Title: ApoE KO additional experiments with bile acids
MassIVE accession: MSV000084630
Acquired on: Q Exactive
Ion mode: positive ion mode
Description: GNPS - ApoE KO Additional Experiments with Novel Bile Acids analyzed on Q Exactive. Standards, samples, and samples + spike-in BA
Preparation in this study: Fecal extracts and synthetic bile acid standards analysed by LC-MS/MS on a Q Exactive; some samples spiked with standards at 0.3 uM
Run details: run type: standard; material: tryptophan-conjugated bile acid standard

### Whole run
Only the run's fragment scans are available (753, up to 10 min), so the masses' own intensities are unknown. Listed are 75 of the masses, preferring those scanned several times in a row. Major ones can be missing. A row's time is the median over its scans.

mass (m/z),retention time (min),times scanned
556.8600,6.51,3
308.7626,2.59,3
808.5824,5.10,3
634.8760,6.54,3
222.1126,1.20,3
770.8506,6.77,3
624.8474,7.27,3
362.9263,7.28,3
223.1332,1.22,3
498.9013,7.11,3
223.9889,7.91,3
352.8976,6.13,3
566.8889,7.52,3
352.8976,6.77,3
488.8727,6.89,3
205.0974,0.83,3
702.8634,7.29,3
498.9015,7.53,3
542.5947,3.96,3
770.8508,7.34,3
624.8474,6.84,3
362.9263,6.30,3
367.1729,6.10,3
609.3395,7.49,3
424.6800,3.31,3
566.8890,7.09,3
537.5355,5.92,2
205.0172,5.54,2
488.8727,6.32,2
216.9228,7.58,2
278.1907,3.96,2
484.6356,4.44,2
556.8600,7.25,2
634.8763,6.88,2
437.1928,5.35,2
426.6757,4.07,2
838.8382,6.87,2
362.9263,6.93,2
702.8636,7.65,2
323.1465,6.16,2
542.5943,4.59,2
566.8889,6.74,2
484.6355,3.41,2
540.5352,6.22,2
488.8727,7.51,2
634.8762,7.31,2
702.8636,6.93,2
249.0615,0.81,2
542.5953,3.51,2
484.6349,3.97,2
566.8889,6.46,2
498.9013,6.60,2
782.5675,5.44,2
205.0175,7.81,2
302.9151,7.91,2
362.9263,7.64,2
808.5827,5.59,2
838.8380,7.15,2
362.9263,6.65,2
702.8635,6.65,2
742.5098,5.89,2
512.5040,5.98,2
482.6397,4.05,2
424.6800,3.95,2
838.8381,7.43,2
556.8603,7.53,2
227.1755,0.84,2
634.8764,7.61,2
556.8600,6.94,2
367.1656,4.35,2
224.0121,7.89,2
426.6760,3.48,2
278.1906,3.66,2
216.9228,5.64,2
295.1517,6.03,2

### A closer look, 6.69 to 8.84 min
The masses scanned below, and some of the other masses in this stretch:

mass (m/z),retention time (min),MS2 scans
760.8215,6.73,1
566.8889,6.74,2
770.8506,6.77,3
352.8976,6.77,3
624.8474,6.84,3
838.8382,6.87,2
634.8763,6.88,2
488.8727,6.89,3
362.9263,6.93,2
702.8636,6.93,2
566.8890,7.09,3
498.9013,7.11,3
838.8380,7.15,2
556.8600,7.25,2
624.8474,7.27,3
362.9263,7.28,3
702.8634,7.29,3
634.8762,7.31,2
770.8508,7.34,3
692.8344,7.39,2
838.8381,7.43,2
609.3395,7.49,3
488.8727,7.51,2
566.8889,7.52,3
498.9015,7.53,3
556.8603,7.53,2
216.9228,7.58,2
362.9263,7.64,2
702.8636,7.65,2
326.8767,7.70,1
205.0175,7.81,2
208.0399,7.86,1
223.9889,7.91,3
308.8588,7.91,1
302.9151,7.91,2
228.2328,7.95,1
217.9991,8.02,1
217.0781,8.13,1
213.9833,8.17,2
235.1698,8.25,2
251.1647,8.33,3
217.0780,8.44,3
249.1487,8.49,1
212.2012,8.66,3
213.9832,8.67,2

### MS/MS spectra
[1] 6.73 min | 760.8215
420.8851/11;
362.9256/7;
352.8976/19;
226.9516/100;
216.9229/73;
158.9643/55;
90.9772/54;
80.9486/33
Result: Reads as salt cluster ion (C10H10O20ClNa12+). (p = 0.74)

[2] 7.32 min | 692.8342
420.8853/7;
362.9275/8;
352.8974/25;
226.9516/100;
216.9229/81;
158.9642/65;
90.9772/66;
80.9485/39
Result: Reads as inorganic or metal-containing ion. (p = 0.80)

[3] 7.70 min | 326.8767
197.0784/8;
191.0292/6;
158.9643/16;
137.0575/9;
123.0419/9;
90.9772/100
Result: Reads as salt cluster ion (C2H6O6Cl2Na4K+). (p = 0.96)

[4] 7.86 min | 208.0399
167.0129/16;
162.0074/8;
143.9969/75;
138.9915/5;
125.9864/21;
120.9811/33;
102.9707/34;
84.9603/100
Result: Reads as calcium adduct ion (CaC7H10N3O2+). (p = 0.80)

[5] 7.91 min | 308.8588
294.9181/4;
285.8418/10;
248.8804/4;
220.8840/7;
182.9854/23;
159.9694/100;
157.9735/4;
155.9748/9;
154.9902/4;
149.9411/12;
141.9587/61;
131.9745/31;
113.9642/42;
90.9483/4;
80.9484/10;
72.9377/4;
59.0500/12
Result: Reads as inorganic or metal-containing ion. (p = 0.80)

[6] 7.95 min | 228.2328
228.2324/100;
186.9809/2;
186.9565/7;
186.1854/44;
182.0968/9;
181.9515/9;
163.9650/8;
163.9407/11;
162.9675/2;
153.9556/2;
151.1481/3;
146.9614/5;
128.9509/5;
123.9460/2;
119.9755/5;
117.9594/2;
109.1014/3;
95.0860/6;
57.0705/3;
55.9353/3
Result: Tentative composition C14H30NO+. This spectrum alone may not be enough to confirm it.

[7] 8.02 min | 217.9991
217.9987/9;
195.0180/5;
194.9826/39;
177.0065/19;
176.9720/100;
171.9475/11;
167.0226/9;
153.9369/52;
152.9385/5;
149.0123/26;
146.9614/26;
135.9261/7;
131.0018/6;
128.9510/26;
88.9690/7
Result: Reads as inorganic or metal-containing ion. (p = 0.80)

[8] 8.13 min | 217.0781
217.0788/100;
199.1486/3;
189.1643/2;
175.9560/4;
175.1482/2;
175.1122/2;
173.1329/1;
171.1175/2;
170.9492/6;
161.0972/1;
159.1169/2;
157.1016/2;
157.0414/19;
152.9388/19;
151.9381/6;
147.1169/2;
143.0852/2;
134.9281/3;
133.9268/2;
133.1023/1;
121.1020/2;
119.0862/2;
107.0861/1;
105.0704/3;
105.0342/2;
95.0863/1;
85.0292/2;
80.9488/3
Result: Tentative composition C13H14OP+.

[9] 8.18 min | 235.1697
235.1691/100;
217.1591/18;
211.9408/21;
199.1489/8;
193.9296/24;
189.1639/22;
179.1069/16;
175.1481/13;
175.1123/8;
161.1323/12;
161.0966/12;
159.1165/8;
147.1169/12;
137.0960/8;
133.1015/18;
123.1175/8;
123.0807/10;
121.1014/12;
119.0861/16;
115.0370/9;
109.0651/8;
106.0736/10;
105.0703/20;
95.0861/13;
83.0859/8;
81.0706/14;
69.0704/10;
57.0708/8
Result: The ion is C15H23O2+. (p = 1.00).
Peaks: 235.1691 C15H23O2+ (precursor) | 217.1591 C15H21O+ loss of H2O | 199.1489 C15H19+ loss of 2 H2O | 189.1639 C14H21+ loss of CH2O2 | 179.1069 C11H15O2+ loss of C4H8 | 175.1481 C13H19+ loss of C2H4O2 | 175.1123 C12H15O+ loss of C3H8O | 161.1323 C12H17+ loss of C3H6O2 | 161.0966 C11H13O+ loss of C4H10O | 159.1165 C12H15+ loss of C3H8O2 | 147.1169 C11H15+ loss of C4H8O2 | 137.0960 C9H13O+ loss of C6H10O | 133.1015 C10H13+ | 123.1175 C9H15+ | 123.0807 C8H11O+ | 121.1014 C9H13+ | 119.0861 C9H11+ | 109.0651 C7H9O+ | 105.0703 C8H9+ | 95.0861 C7H11+ | 83.0859 C6H11+ | 81.0706 C6H9+ | 69.0704 C5H9+ | 57.0708 C4H9+

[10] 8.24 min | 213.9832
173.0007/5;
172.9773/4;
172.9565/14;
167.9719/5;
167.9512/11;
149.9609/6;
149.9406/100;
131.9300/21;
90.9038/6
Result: Reads as inorganic or metal-containing ion. (p = 0.80)

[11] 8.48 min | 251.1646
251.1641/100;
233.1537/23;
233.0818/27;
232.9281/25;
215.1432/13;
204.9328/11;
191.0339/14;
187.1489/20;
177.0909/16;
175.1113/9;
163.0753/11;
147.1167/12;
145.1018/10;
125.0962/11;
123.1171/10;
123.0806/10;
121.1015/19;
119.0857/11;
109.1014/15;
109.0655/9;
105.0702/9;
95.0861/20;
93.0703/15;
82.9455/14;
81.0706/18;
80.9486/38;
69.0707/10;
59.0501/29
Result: Likely formula C15H22O3 ([M+H]+, ion C15H23O3+). (p = 0.93).
Peaks: 251.1641 C15H23O3+ (precursor) | 233.1537 C15H21O2+ loss of H2O | 215.1432 C15H19O+ loss of 2 H2O | 187.1489 C14H19+ loss of CH2O2 + H2O | 177.0909 C11H13O2+ loss of C4H10O | 175.1113 C12H15O+ loss of C3H8O2 | 163.0753 C10H11O2+ loss of C5H12O | 147.1167 C11H15+ | 145.1018 C11H13+ | 125.0962 C8H13O+ | 123.1171 C9H15+ | 123.0806 C8H11O+ | 121.1015 C9H13+ | 119.0857 C9H11+ | 109.1014 C8H13+ | 109.0655 C7H9O+ | 105.0702 C8H9+ | 95.0861 C7H11+ | 93.0703 C7H9+ | 81.0706 C6H9+ | 69.0707 C5H9+ | 59.0501 C3H7O+

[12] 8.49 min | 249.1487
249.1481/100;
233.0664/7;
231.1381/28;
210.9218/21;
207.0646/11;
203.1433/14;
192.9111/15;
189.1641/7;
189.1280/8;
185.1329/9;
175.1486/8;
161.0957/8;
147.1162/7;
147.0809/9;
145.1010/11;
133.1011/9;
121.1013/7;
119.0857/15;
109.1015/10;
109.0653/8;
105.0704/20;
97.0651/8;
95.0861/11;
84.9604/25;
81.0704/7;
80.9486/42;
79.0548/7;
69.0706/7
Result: Likely formula C15H20O3 ([M+H]+, ion C15H21O3+). (p = 0.73).
Peaks: 249.1481 C15H21O3+ (precursor) | 231.1381 C15H19O2+ loss of H2O | 203.1433 C14H19O+ loss of CH2O2 | 189.1280 C13H17O+ loss of C2H4O2 | 185.1329 C14H17+ loss of CH2O2 + H2O | 175.1486 C13H19+ loss of C2H2O3 | 161.0957 C11H13O+ loss of C4H8O2 | 147.1162 C11H15+ | 147.0809 C10H11O+ | 145.1010 C11H13+ | 133.1011 C10H13+ | 121.1013 C9H13+ | 119.0857 C9H11+ | 109.1015 C8H13+ | 109.0653 C7H9O+ | 105.0704 C8H9+ | 97.0651 C6H9O+ | 95.0861 C7H11+ | 81.0704 C6H9+ | 79.0548 C6H7+ | 69.0706 C5H9+

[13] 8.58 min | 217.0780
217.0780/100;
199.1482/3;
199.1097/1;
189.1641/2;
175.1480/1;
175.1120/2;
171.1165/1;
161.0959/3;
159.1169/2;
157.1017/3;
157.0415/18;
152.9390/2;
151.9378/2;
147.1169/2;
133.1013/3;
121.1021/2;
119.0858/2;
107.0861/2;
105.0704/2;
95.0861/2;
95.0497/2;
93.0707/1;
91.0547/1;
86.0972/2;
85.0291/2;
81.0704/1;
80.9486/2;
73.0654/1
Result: Low-mass fragments fit 157.1017 C12H13+, 105.0704 C8H9+, 91.0547 C7H7+.

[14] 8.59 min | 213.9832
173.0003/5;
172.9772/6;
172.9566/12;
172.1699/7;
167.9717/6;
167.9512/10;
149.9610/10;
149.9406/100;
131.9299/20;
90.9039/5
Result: Reads as inorganic or metal-containing ion. (p = 0.80)

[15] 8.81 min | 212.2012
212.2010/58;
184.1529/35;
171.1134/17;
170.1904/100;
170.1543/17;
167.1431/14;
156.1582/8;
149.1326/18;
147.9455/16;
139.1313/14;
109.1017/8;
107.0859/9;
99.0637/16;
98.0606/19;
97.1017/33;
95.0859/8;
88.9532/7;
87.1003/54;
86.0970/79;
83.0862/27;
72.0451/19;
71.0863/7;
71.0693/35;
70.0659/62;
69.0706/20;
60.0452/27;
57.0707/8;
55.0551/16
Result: Likely formula C13H25NO ([M+H]+, ion C13H26NO+). (p = 0.79).
Structure candidates for C13H25NO [M+H]+, most likely first: N-undec-10-enylacetamide, C=CCCCCCCCCCNC(C)=O: 0.32 | not listed: 0.68
Peaks: 212.2010 C13H26NO+ (precursor) | 170.1904 C11H24N+ loss of C2H2O | 170.1543 C10H20NO+ loss of C3H6 | 167.1431 C11H19O+ loss of C2H7N | 149.1326 C11H17+ | 109.1017 C8H13+ | 107.0859 C8H11+ | 98.0606 C5H8NO+ | 97.1017 C7H13+ | 95.0859 C7H11+ | 86.0970 C5H12N+ | 83.0862 C6H11+ | 72.0451 C3H6NO+ | 71.0863 C5H11+ | 70.0659 C4H8N+ | 69.0706 C5H9+ | 60.0452 C2H6NO+ | 57.0707 C4H9+ | 55.0551 C4H7+

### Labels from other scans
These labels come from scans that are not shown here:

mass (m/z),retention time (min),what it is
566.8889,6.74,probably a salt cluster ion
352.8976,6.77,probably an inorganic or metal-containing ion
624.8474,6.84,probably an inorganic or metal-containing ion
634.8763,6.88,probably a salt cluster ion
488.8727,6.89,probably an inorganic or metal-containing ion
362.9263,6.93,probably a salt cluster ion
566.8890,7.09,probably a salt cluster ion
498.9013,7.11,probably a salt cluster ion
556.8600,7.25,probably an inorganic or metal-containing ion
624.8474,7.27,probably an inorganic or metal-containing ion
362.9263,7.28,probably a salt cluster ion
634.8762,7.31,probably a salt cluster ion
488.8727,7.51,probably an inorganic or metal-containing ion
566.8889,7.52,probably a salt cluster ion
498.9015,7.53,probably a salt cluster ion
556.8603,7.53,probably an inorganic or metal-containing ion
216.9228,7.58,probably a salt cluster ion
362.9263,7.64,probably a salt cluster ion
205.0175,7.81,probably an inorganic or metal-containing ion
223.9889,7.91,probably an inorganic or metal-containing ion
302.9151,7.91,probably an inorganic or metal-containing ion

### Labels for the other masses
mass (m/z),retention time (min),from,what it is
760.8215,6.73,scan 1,probably a salt cluster ion
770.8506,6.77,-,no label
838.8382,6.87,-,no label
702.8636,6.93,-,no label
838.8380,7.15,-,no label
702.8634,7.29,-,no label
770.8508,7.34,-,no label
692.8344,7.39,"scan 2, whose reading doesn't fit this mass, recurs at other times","no label (perhaps background, or a peak's tail)"
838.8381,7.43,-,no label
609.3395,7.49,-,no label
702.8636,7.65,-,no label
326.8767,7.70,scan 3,probably a salt cluster ion
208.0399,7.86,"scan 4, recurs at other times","probably a calcium adduct ion (perhaps background, or a peak's tail)"
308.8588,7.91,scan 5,probably an inorganic or metal-containing ion
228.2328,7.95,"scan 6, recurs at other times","tentatively C14H30NO+ (perhaps background, or a peak's tail)"
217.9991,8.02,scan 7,probably an inorganic or metal-containing ion
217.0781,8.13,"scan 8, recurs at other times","tentatively C13H14OP+ (perhaps background, or a peak's tail)"
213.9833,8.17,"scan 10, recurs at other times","probably an inorganic or metal-containing ion (perhaps background, or a peak's tail)"
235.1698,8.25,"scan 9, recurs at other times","C15H23O2+ (perhaps background, or a peak's tail)"
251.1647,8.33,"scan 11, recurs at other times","probably C15H22O3 [M+H]+ (perhaps background, or a peak's tail)"
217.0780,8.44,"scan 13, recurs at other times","no label (perhaps background, or a peak's tail)"
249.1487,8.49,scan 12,probably C15H20O3 [M+H]+
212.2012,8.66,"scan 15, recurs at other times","probably C13H25NO [M+H]+ (perhaps background, or a peak's tail)"
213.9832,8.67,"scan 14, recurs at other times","probably an inorganic or metal-containing ion (perhaps background, or a peak's tail)"